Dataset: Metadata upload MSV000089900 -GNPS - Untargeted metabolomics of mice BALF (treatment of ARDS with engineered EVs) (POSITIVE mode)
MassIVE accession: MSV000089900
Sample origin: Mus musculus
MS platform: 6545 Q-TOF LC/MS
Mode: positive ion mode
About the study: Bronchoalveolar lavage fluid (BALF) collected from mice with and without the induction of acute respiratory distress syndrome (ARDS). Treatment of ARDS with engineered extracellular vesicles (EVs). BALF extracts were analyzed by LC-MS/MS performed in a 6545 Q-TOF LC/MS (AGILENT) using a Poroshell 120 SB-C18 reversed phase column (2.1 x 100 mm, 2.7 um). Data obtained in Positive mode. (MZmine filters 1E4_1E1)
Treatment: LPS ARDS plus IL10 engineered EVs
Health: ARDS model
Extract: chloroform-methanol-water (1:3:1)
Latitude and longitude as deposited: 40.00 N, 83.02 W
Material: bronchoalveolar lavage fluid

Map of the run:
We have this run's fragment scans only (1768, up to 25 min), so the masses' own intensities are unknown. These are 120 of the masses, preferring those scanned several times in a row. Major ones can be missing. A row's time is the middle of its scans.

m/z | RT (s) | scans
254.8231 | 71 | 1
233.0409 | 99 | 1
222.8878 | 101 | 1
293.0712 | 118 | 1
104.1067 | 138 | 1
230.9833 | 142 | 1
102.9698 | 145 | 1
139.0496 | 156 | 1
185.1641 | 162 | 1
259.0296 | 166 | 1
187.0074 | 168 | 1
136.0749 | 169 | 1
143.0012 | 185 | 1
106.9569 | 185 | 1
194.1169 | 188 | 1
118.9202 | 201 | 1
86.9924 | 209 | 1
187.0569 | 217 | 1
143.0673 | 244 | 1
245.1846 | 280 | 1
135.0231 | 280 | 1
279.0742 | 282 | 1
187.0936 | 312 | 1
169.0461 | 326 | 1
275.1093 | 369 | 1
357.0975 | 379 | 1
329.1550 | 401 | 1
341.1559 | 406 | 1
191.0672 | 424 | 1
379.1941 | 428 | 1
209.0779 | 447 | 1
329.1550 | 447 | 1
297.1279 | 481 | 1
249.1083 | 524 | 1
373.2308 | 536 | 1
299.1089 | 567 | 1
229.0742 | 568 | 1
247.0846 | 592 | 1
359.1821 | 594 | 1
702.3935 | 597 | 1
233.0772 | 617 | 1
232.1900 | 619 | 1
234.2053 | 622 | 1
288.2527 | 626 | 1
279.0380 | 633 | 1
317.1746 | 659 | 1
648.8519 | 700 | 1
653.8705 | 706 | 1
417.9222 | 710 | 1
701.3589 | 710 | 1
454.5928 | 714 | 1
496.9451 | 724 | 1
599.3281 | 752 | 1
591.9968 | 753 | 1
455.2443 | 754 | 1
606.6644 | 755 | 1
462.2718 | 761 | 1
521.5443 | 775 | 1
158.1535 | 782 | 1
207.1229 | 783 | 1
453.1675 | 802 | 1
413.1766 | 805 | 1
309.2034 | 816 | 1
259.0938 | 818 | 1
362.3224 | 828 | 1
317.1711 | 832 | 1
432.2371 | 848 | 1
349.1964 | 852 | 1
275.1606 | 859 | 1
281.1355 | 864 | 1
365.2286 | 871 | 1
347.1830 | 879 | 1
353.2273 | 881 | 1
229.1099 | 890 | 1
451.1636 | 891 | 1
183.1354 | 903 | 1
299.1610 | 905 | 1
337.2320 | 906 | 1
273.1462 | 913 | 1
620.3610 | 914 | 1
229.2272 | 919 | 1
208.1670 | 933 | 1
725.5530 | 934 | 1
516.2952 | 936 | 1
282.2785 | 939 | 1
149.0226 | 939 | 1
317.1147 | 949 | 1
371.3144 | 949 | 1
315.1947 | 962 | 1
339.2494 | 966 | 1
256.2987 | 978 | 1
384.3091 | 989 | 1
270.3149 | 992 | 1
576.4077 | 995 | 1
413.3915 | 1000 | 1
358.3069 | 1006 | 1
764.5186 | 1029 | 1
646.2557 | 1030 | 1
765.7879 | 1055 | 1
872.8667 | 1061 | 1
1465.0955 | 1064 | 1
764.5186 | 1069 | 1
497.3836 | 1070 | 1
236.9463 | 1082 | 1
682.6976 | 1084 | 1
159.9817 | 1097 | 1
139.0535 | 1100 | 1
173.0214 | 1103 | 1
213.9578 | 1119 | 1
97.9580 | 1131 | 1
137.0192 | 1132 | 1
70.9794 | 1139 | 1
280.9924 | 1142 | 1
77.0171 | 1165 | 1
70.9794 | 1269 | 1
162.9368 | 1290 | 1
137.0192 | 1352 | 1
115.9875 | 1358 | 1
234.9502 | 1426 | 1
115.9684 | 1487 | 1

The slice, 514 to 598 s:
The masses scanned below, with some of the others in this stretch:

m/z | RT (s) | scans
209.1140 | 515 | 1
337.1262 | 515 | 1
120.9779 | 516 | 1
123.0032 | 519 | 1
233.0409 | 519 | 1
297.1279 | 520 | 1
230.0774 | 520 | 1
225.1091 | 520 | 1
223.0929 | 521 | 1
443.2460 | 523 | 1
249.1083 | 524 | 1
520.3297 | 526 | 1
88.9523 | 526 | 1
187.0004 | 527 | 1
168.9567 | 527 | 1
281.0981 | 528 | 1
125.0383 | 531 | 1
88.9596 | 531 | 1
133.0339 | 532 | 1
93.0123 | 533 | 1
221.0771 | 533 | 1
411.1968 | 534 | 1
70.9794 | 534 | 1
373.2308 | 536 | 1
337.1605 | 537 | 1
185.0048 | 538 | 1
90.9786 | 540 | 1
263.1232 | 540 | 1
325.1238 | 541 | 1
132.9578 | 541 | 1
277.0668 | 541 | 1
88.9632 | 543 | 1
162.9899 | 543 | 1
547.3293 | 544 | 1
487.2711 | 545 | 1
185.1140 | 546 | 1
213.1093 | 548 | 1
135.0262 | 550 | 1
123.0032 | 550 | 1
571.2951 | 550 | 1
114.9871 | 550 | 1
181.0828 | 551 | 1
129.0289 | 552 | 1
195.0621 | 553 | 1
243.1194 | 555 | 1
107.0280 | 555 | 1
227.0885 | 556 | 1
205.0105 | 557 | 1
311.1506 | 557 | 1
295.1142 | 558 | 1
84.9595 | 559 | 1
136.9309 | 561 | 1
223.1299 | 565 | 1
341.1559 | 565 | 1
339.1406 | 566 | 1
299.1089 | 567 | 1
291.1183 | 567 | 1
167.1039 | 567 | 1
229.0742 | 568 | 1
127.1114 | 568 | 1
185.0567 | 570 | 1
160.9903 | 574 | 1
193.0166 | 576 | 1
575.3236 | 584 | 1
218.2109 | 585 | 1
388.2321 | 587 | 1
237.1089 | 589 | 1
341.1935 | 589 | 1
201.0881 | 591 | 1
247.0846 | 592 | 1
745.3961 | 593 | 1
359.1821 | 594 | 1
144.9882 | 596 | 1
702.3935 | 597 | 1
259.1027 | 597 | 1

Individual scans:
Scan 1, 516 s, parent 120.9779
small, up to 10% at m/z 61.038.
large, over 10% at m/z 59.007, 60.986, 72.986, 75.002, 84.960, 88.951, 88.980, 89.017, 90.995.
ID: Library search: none. Formula: undetermined. Mass differences fit CH4O to 88.951.

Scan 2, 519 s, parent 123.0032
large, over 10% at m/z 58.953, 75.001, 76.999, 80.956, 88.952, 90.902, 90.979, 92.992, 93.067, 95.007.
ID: Reads as inorganic or metal-containing ion. A better scan would help confirm this.

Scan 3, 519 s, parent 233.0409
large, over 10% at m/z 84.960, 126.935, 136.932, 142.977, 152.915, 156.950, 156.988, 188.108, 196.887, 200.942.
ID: Best ion formula, uncertain: C10H10NaO5+. This ion alone may not settle the call. Much of the strong signal is not assigned to this ion.

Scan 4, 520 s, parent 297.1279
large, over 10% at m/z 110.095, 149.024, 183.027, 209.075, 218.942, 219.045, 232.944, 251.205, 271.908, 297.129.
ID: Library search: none. Formula: undetermined.

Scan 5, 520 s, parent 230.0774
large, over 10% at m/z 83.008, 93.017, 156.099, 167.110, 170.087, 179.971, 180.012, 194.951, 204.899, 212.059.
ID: Best ion formula, uncertain: C11H13NNaO3+. This ion alone may not settle the call. Much of the strong signal is not assigned to this ion.

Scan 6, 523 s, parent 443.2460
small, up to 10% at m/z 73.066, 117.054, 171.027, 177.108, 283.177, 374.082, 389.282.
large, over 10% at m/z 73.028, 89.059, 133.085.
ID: Best ion formula, uncertain: C19H39O11+. A better scan would help confirm this.
Assigned peaks:
- 73.028 C3H5O2+
- 73.066 C4H9O+
- 89.059 C4H9O2+
- 117.054 C5H9O3+
- 133.085 C6H13O3+
- 171.027 C7H7O5+
- 283.177 C12H27O7+ (C7H12O4 lost)
Structure candidates for C19H38O11 [M+H]+, most likely first:
- O=COCCOCCOCCOCCOCCOCCOCCOCCOCCO (in silico) (11%)
- O=C(O)CCOCCOCCOCCOCCOCCOCCOCCOCCO (3%)
- not listed (86%)

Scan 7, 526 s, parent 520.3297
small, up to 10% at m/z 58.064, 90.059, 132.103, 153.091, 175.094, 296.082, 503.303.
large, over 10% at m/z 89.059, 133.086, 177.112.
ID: Ion formula C22H50NO12+; adduct and structure open. Class: Organooxygen compounds. A better scan would help confirm this.
Assigned peaks:
- 89.059 C4H9O2+
- 133.086 C6H13O3+
- 153.091 C9H13O2+
- 175.094 C8H15O4+
- 177.112 C8H17O4+
- 503.303 C22H47O12+ (NH3 lost)

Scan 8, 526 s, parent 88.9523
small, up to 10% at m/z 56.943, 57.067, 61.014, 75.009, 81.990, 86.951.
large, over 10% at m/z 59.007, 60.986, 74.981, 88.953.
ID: Reads as inorganic or metal-containing ion. A better scan would help confirm this.

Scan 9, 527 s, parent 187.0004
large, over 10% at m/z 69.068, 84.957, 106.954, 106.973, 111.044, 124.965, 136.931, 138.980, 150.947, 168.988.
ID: Best ion formula, uncertain: C3H8O7P+. Much of the strong signal is not assigned to this ion.

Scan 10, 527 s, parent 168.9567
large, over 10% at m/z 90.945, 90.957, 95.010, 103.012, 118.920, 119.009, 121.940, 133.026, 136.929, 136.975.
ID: Reads as inorganic or metal-containing ion. A better scan would help confirm this.

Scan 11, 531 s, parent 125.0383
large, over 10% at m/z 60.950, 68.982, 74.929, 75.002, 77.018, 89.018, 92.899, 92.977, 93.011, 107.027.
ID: Probably not a sample metabolite as such: aluminium adduct ion, AlC2H10O4+.

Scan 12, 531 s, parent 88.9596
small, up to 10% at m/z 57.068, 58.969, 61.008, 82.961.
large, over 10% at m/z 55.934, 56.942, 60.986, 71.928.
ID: Reads as inorganic or metal-containing ion.

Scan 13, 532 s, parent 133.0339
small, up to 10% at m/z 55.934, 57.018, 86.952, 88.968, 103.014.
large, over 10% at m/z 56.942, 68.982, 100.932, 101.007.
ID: Probably not a sample metabolite as such: magnesium adduct ion, MgC3H9O4+.

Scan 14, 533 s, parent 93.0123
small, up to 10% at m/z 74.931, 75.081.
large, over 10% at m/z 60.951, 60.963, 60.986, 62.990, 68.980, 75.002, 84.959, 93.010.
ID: Best ion formula, uncertain: CH5N2OS+. This spectrum alone may not be enough to confirm it.

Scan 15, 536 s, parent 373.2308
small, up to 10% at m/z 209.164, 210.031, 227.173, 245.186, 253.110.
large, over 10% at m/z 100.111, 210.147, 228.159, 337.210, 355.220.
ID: Tentatively O=C(O)CCCCC(=O)NCCCCCCNC(=O)CCCCC(=O)O (C18H32N2O6, [M+H]+).
Assigned peaks:
- 100.111 C6H14N+
- 210.147 C12H20NO2+ (C6H13NO4 lost)
- 227.173 C12H23N2O2+ (C6H10O4 lost)
- 228.159 C12H22NO3+ (C6H11NO3 lost)
- 245.186 C12H25N2O3+ (C6H8O3 lost)
- 337.210 C18H29N2O4+ (2 H2O lost)
- 355.220 C18H31N2O5+ (H2O lost)
Structure candidates for C18H32N2O6 [M+H]+, most likely first:
- O=C(O)CCCCC(=O)NCCCCCCNC(=O)CCCCC(=O)O (65%)
- CC1(C)OC(=O)N(CCCCCCN2C(=O)OC(C)(C)C2(C)O)C1(C)O (4%)
- not listed (31%)

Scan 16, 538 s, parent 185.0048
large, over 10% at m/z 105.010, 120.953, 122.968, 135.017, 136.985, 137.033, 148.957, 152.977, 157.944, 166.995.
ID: Reads as inorganic or metal-containing ion.

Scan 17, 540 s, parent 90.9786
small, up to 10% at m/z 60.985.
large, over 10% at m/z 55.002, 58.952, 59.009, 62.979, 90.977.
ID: Reads as salt cluster ion.

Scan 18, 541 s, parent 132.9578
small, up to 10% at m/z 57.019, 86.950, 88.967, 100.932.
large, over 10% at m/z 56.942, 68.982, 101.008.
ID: Reads as inorganic or metal-containing ion.

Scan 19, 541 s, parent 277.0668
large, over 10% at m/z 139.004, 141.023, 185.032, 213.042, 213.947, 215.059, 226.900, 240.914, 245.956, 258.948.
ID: Best ion formula, uncertain: C12H14NaO6+. This ion alone may not settle the call. Much of the strong signal is not assigned to this ion.

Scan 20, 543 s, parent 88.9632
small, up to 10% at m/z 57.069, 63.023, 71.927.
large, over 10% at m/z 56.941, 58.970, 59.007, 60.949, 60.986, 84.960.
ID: Reads as inorganic or metal-containing ion.

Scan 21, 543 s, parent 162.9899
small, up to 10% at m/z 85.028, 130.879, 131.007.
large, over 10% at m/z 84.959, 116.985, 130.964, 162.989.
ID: Reads as inorganic or metal-containing ion.

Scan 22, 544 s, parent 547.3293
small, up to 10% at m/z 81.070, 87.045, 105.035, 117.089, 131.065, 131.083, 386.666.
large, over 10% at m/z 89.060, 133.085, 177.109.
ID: [M+H]+ of C24H50O13; probably dodecaethylene glycol, OCCOCCOCCOCCOCCOCCOCCOCCOCCOCCOCCOCCO or a near isomer. Class: Organooxygen compounds.
Assigned peaks:
- 81.070 C6H9+
- 87.045 C4H7O2+
- 89.060 C4H9O2+
- 117.089 C6H13O2+
- 131.083 C10H11+
- 133.085 C6H13O3+
- 177.109 C8H17O4+
Structure candidates for C24H50O13 [M+H]+, most likely first:
- dodecaethylene glycol, OCCOCCOCCOCCOCCOCCOCCOCCOCCOCCOCCOCCO (39%)
- not listed (61%)

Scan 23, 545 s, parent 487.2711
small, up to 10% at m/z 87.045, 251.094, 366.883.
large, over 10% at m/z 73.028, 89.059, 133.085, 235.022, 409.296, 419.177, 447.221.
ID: Best ion formula, uncertain: C21H43O12+. This ion alone may not settle the call.
Assigned peaks:
- 73.028 C3H5O2+
- 87.045 C4H7O2+
- 89.059 C4H9O2+
- 133.085 C6H13O3+

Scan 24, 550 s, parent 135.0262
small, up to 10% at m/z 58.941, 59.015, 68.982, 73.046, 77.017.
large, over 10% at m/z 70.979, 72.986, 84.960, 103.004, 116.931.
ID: Reads as inorganic or metal-containing ion.

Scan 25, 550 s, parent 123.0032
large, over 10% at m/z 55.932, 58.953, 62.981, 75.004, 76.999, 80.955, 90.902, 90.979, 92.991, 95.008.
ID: Reads as inorganic or metal-containing ion. A better scan would help confirm this.

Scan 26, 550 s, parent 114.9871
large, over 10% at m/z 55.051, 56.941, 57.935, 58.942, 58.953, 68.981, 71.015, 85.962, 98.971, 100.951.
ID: Reads as inorganic or metal-containing ion.

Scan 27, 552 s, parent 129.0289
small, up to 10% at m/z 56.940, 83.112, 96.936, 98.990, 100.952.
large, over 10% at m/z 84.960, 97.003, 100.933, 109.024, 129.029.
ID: Reads as inorganic or metal-containing ion.

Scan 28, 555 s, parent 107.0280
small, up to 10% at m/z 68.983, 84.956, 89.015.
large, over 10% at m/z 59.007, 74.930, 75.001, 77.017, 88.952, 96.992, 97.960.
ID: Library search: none. Formula: undetermined. Mass differences fit CH2O to 77.017, CH4O to 75.001.

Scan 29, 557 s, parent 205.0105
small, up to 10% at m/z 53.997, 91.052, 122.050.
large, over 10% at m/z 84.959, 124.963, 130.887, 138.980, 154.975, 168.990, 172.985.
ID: Reads as inorganic or metal-containing ion.

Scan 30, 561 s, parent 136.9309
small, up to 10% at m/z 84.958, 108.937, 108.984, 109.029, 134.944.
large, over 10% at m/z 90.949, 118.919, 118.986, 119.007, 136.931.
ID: Reads as inorganic or metal-containing ion.

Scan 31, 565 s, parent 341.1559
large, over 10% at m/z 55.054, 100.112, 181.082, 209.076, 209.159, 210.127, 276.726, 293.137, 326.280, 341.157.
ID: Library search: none. Formula: undetermined.

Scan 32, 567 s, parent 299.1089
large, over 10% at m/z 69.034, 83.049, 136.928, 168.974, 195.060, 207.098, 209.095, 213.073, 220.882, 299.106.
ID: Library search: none. Formula: undetermined.

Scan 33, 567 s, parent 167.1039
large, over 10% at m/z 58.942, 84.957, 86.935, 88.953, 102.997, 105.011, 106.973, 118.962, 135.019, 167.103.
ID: Best ion formula, uncertain: C8H16NaO2+. This ion alone may not settle the call. Much of the strong signal is not assigned to this ion.

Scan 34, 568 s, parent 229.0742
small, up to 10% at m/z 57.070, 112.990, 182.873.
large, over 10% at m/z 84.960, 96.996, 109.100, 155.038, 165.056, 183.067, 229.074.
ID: Probably not a sample metabolite as such: calcium adduct ion, CaC9H17O4+.

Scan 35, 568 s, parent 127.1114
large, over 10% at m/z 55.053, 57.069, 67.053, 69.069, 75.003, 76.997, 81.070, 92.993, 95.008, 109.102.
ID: Likely formula C8H14O ([M+H]+, ion C8H15O+). Class: Organooxygen compounds.
Assigned peaks:
- 55.053 C4H7+ (C4H8O lost)
- 57.069 C4H9+ (C4H6O lost)
- 67.053 C5H7+ (C3H8O lost)
- 69.069 C5H9+ (C3H6O lost)
- 81.070 C6H9+ (C2H6O lost)
- 109.102 C8H13+ (H2O lost)
Structure candidates for C8H14O [M+H]+, most likely first:
- sulcatone, CC(=O)CCC=C(C)C (22%)
- 5-Octen-2-one, CCC=CCCC(C)=O (7%)
- 3,3-dimethylcyclohexan-1-one, CC1(C)CCCC(=O)C1 (4%)
- 5-Methyl-5-hepten-2-one, CC=C(C)CCC(C)=O (3%)
- not listed (64%)

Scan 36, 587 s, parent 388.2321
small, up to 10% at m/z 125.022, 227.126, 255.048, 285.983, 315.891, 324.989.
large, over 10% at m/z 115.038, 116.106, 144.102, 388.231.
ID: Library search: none. Candidate ion formulas, none certain: C19H34NO7+, score 0.26; C17H35NNaO7+, score 0.13.

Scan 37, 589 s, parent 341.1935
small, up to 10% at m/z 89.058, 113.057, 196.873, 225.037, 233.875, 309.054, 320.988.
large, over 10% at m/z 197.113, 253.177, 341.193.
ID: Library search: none. Formula: undetermined.

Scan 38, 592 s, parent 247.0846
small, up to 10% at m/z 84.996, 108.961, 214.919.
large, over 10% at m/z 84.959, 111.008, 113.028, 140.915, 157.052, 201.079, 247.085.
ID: Probably not a sample metabolite as such: calcium adduct ion, CaC9H19O5+.

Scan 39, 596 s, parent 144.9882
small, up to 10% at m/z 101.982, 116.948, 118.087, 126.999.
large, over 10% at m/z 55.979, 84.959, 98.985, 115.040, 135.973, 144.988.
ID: Reads as inorganic or metal-containing ion. A better scan would help confirm this.

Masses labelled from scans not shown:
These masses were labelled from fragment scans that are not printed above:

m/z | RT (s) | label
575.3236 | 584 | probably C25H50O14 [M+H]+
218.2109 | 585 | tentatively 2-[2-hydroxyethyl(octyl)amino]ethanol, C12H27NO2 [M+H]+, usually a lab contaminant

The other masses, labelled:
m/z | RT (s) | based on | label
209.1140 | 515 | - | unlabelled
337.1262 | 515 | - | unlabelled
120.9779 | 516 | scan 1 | unlabelled
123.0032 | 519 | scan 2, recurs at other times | probably an inorganic or metal-containing ion (perhaps background, or a peak's tail)
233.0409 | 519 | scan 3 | tentatively C10H10NaO5+ (the spectrum may be mixed)
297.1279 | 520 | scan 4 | unlabelled
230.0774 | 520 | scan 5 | tentatively C11H13NNaO3+ (the spectrum may be mixed)
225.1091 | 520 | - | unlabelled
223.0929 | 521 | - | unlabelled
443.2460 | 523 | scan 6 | tentatively C19H39O11+
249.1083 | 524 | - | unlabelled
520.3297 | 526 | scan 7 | probably C22H50NO12+
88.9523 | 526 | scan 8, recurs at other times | probably an inorganic or metal-containing ion (perhaps background, or a peak's tail)
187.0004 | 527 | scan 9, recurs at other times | tentatively C3H8O7P+ (the spectrum may be mixed) (perhaps background, or a peak's tail)
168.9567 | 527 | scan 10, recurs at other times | probably an inorganic or metal-containing ion (perhaps background, or a peak's tail)
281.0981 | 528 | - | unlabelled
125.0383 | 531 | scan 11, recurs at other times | probably an aluminium adduct ion (perhaps background, or a peak's tail)
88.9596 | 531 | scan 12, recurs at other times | probably an inorganic or metal-containing ion (perhaps background, or a peak's tail)
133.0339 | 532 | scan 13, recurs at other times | probably a magnesium adduct ion (perhaps background, or a peak's tail)
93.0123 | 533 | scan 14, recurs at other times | tentatively CH5N2OS+ (perhaps background, or a peak's tail)
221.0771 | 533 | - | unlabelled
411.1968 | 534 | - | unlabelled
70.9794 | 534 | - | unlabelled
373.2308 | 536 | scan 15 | tentatively O=C(O)CCCCC(=O)NCCCCCCNC(=O)CCCCC(=O)O, C18H32N2O6 [M+H]+, usually a lab contaminant
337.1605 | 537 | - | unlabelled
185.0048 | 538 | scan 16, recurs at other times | probably an inorganic or metal-containing ion (perhaps background, or a peak's tail)
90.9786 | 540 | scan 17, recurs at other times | probably a salt cluster ion (perhaps background, or a peak's tail)
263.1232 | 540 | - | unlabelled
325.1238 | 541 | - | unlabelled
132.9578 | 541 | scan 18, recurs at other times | probably an inorganic or metal-containing ion (perhaps background, or a peak's tail)
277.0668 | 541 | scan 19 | tentatively C12H14NaO6+ (the spectrum may be mixed)
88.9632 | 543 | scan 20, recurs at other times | probably an inorganic or metal-containing ion (perhaps background, or a peak's tail)
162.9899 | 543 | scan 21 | probably an inorganic or metal-containing ion
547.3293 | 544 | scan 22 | likely dodecaethylene glycol or an isomer, C24H50O13 [M+H]+, usually a lab contaminant
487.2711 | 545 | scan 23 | tentatively C21H43O12+
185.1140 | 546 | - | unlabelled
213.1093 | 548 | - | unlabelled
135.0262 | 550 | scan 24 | probably an inorganic or metal-containing ion
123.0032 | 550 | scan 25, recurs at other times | probably an inorganic or metal-containing ion (perhaps background, or a peak's tail)
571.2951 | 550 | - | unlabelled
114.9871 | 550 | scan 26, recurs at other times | probably an inorganic or metal-containing ion (perhaps background, or a peak's tail)
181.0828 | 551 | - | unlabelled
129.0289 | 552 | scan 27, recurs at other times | probably an inorganic or metal-containing ion (perhaps background, or a peak's tail)
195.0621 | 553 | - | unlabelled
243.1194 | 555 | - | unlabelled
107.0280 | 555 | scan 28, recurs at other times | unlabelled (perhaps background, or a peak's tail)
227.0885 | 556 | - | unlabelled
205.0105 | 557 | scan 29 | probably an inorganic or metal-containing ion
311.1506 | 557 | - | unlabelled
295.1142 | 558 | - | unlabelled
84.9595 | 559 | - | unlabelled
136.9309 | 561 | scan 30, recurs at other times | probably an inorganic or metal-containing ion (perhaps background, or a peak's tail)
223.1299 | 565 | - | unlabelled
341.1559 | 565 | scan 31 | unlabelled
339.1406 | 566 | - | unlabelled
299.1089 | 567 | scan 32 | unlabelled
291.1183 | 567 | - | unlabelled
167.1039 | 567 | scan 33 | tentatively C8H16NaO2+ (the spectrum may be mixed)
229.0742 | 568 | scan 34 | probably a calcium adduct ion
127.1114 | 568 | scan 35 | probably C8H14O [M+H]+
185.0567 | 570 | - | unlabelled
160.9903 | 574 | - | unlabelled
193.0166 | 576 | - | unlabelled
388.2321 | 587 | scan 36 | unlabelled
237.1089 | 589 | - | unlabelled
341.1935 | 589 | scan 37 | unlabelled
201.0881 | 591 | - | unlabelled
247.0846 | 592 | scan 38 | probably a calcium adduct ion
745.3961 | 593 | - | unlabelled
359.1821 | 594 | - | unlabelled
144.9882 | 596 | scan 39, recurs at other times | probably an inorganic or metal-containing ion (perhaps background, or a peak's tail)
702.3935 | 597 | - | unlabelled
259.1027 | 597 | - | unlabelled